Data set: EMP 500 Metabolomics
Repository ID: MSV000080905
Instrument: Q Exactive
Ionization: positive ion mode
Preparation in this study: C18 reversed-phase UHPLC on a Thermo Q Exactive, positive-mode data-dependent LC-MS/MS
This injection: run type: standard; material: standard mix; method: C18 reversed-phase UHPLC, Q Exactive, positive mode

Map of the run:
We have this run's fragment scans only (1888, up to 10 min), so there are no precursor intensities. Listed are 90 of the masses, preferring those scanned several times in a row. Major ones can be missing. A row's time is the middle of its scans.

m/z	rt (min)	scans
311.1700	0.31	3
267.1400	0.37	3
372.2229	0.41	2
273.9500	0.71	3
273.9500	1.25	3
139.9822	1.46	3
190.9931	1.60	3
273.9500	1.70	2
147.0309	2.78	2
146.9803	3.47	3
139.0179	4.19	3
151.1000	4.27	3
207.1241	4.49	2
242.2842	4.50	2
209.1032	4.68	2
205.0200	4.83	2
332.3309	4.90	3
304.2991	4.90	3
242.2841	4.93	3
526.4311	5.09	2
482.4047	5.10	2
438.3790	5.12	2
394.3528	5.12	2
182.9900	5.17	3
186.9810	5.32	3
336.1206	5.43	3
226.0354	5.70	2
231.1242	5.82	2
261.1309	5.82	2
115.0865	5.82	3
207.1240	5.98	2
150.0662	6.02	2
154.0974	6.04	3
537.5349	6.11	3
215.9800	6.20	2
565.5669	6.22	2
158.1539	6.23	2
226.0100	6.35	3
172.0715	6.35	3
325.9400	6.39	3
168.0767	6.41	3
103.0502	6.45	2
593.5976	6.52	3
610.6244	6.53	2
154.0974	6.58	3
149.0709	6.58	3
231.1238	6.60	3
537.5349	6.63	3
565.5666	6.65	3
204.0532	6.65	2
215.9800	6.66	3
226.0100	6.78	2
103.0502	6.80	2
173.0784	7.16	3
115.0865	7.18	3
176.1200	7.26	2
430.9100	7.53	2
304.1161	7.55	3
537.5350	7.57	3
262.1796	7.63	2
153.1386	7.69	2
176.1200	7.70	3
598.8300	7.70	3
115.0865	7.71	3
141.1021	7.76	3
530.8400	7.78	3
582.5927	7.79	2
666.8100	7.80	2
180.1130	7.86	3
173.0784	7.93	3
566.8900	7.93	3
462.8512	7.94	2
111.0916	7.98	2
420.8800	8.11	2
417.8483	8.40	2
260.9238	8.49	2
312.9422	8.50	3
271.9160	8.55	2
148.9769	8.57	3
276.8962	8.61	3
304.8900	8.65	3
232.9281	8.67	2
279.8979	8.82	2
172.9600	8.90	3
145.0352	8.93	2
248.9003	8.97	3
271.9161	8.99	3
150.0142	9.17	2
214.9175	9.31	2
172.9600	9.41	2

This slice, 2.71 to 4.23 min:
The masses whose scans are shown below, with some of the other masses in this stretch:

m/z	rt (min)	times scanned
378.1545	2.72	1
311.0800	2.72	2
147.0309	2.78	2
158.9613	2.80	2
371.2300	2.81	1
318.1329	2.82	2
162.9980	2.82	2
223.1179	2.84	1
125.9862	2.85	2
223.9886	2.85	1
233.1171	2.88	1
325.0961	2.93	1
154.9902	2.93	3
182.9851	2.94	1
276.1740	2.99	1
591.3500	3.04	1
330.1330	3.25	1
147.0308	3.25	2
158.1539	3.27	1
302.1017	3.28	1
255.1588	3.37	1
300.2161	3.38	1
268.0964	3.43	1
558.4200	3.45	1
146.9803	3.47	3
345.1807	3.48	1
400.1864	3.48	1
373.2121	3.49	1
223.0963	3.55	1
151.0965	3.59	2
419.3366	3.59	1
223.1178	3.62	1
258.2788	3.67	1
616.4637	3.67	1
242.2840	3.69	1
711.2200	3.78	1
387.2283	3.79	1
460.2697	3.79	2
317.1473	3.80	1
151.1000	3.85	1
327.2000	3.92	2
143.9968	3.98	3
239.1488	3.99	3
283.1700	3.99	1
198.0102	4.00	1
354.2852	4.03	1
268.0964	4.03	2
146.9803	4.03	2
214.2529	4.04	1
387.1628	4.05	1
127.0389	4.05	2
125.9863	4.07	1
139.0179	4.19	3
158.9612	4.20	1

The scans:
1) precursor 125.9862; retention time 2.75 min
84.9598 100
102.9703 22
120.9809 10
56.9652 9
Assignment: Likely calcium adduct ion: CaC3H4NO2+. Estimated probability 0.65.

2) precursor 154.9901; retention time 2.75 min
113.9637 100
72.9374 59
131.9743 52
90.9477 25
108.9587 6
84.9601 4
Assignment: Reads as inorganic or metal-containing ion. Estimated probability 0.80.

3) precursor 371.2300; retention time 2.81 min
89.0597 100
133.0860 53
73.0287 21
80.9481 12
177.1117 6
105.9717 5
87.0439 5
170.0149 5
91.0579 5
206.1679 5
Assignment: Likely Octaethylene glycol, OCCOCCOCCOCCOCCOCCOCCOCCO or a close isomer (C16H34O9, [M+H]+). Estimated probability 0.76.
Structure candidates for C16H34O9 [M+H]+, most likely first: Octaethylene glycol, OCCOCCOCCOCCOCCOCCOCCOCCO 0.45 | not listed 0.55
Peaks: 177.1117 = C8H17O4+ | 133.0860 = C6H13O3+ | 89.0597 = C4H9O2+ | 87.0439 = C4H7O2+ | 73.0287 = C3H5O2+

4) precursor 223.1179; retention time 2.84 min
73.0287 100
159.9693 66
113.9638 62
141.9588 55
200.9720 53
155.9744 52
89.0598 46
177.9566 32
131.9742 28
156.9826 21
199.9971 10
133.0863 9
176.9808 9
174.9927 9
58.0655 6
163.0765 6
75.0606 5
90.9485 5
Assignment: Ion C9H19O6+, likely [M+H]+ of C9H18O6; structure open. Much of the strong signal is not assigned to this ion.

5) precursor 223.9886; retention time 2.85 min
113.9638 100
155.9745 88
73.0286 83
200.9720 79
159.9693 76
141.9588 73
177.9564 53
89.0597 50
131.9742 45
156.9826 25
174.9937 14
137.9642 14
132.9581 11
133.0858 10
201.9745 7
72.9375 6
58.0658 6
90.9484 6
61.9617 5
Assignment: Reads as inorganic or metal-containing ion. Estimated probability 0.80.

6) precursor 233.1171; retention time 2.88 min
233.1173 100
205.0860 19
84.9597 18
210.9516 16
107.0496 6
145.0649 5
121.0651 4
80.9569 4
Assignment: Ion formula C14H17O3+; adduct and structure open. A better scan would help confirm this.

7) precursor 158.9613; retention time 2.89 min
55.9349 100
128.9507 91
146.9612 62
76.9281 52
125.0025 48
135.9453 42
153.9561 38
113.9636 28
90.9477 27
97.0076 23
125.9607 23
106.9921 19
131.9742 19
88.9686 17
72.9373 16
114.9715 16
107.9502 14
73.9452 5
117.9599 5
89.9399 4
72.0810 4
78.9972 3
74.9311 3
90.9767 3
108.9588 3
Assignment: Reads as inorganic or metal-containing ion. Estimated probability 0.80.

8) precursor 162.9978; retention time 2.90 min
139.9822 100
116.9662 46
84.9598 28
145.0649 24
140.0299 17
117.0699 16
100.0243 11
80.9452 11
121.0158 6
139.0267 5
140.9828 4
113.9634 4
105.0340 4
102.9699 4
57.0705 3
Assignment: Reads as inorganic or metal-containing ion. Estimated probability 0.80.

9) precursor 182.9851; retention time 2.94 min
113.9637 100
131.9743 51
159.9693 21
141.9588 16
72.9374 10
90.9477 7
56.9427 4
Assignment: Reads as inorganic or metal-containing ion. Estimated probability 0.80.

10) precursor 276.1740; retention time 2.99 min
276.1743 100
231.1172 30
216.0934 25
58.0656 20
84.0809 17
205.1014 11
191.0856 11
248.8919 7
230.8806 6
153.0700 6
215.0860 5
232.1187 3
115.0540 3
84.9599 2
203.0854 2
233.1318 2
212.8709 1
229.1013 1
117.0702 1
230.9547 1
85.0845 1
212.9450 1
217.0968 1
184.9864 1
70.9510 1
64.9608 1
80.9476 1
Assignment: [M+H]+ of C20H21N, probably cyclobenzaprine, CN(C)CCC=C1c2ccccc2C=Cc2ccccc21. Estimated probability 0.74.
Structure candidates for C20H21N [M+H]+, most likely first: cyclobenzaprine, CN(C)CCC=C1c2ccccc2C=Cc2ccccc21 0.74 | not listed 0.26
Peaks: 276.1743 = C20H22N+ precursor | 233.1318 = C18H17+ loss of C2H5N | 231.1172 = C18H15+ loss of C2H7N | 216.0934 = C17H12+• | 205.1014 = C16H13+ (*C=C1c2ccccc2C=Cc2ccccc21) | 203.0854 = C16H11+ (*C=C1c2ccccc2C=Cc2ccccc21) | 191.0856 = C15H11+ loss of C5H11N | 153.0700 = C12H9+ | 115.0540 = C9H7+ | 84.0809 = C5H10N+ | 58.0656 = C3H8N+ dimethyliminium

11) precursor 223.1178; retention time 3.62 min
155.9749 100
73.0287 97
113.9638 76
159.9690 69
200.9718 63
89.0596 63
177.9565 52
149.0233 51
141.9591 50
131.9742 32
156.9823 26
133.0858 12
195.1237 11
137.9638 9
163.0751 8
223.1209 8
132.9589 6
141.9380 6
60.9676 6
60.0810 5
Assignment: Ion formula C9H19O6+; adduct and structure open. Much of the strong signal is not assigned to this ion.

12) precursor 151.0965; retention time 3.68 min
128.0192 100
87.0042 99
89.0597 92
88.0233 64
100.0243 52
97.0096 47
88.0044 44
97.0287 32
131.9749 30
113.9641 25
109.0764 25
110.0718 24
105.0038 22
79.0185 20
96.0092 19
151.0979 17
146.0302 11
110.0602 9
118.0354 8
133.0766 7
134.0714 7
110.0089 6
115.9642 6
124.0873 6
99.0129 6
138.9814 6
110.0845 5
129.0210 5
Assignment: Ion formula C6H15O4+; adduct and structure open. Much of the strong signal is not assigned to this ion.

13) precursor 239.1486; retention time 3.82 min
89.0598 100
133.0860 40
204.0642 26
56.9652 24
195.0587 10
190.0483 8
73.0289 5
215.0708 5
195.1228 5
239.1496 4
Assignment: Tentatively pentaethylene glycol, OCCOCCOCCOCCOCCO (C10H22O6, [M+H]+). Estimated probability 0.55.
Structure candidates for C10H22O6 [M+H]+, most likely first: pentaethylene glycol, OCCOCCOCCOCCOCCO 0.55 | not listed 0.45
Peaks: 239.1496 = C10H23O6+ precursor | 195.1228 = C8H19O5+ loss of C2H4O | 133.0860 = C6H13O3+ | 89.0598 = C4H9O2+ | 73.0289 = C3H5O2+

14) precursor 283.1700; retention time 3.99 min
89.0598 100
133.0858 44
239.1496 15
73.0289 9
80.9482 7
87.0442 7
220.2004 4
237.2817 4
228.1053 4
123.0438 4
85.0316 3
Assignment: Fragments with one fitting formula: 89.0598 C4H9O2+, 87.0442 C4H7O2+, 73.0289 C3H5O2+.

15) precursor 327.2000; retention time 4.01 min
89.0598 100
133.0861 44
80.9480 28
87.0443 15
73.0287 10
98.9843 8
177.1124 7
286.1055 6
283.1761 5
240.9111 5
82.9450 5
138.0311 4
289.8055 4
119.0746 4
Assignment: [M+H]+ of C14H30O8, probably heptaethylene glycol, OCCOCCOCCOCCOCCOCCOCCO. Estimated probability 0.72. Likely class: Organooxygen compounds.
Structure candidates for C14H30O8 [M+H]+, most likely first: heptaethylene glycol, OCCOCCOCCOCCOCCOCCOCCO 0.72 | not listed 0.28
Peaks: 283.1761 = C12H27O7+ loss of C2H4O | 177.1124 = C8H17O4+ (*CCOCCOCCOCCO) | 133.0861 = C6H13O3+ (*CCOCCOCCO) | 89.0598 = C4H9O2+ (*CCOCCO) | 87.0443 = C4H7O2+ | 73.0287 = C3H5O2+

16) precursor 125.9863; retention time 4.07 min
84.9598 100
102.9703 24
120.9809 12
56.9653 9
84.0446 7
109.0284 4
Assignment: Likely calcium adduct ion: CaC3H4NO2+. Estimated probability 0.65.

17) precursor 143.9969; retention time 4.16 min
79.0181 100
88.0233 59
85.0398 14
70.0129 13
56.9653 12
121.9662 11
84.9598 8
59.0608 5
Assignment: Fragments with one fitting formula: 79.0181 C5H3O+.

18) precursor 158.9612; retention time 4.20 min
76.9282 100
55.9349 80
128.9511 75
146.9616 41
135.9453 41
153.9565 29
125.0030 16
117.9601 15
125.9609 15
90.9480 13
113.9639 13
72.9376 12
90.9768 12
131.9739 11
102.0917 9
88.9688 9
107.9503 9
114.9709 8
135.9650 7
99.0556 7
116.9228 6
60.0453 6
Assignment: Reads as inorganic or metal-containing ion. Estimated probability 0.80.

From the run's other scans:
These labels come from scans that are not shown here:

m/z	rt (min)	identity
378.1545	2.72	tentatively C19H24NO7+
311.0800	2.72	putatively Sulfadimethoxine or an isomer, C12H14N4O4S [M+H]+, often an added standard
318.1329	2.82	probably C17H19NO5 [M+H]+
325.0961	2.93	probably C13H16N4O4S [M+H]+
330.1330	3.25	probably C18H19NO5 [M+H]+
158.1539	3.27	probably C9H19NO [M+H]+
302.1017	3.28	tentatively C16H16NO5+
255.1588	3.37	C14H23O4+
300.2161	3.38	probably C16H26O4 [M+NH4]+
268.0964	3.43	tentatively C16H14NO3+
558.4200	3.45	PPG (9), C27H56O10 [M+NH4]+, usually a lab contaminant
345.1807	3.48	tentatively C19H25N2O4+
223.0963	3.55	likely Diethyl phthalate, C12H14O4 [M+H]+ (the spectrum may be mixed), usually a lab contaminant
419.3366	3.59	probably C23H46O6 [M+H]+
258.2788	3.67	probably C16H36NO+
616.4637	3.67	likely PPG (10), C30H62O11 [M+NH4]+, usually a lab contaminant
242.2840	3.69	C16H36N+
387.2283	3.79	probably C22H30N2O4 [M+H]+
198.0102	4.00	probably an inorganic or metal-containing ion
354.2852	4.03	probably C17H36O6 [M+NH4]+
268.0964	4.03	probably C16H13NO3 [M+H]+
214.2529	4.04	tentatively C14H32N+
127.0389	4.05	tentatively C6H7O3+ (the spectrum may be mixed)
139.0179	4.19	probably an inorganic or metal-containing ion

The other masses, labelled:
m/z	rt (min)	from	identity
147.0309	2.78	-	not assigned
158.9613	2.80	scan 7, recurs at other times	probably an inorganic or metal-containing ion (perhaps background, or a peak's tail)
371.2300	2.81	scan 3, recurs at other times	likely Octaethylene glycol or an isomer, C16H34O9 [M+H]+, usually a lab contaminant (perhaps background, or a peak's tail)
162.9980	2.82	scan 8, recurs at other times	probably an inorganic or metal-containing ion (perhaps background, or a peak's tail)
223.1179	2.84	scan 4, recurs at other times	probably C9H18O6 [M+H]+ (the spectrum may be mixed) (perhaps background, or a peak's tail)
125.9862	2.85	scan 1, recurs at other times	probably a calcium adduct ion (perhaps background, or a peak's tail)
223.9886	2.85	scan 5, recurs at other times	probably an inorganic or metal-containing ion (perhaps background, or a peak's tail)
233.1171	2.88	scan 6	probably C14H17O3+
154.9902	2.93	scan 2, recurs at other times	probably an inorganic or metal-containing ion (perhaps background, or a peak's tail)
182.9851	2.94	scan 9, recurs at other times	probably an inorganic or metal-containing ion (perhaps background, or a peak's tail)
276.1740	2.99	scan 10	likely cyclobenzaprine, C20H21N [M+H]+
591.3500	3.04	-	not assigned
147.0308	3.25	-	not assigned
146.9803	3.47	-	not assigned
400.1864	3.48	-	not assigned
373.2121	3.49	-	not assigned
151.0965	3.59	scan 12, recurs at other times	probably C6H15O4+ (the spectrum may be mixed) (perhaps background, or a peak's tail)
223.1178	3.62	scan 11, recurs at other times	probably C9H19O6+ (the spectrum may be mixed) (perhaps background, or a peak's tail)
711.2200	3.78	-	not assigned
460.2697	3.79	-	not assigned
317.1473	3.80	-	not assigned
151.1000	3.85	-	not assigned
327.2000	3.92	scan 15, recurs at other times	likely heptaethylene glycol, C14H30O8 [M+H]+, usually a lab contaminant (perhaps background, or a peak's tail)
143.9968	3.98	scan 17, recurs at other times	not assigned (perhaps background, or a peak's tail)
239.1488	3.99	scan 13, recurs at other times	tentatively pentaethylene glycol, C10H22O6 [M+H]+, usually a lab contaminant (perhaps background, or a peak's tail)
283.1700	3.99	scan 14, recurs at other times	not assigned (perhaps background, or a peak's tail)
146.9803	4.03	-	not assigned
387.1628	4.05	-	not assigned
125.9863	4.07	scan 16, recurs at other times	probably a calcium adduct ion (perhaps background, or a peak's tail)
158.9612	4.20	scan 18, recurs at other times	probably an inorganic or metal-containing ion (perhaps background, or a peak's tail)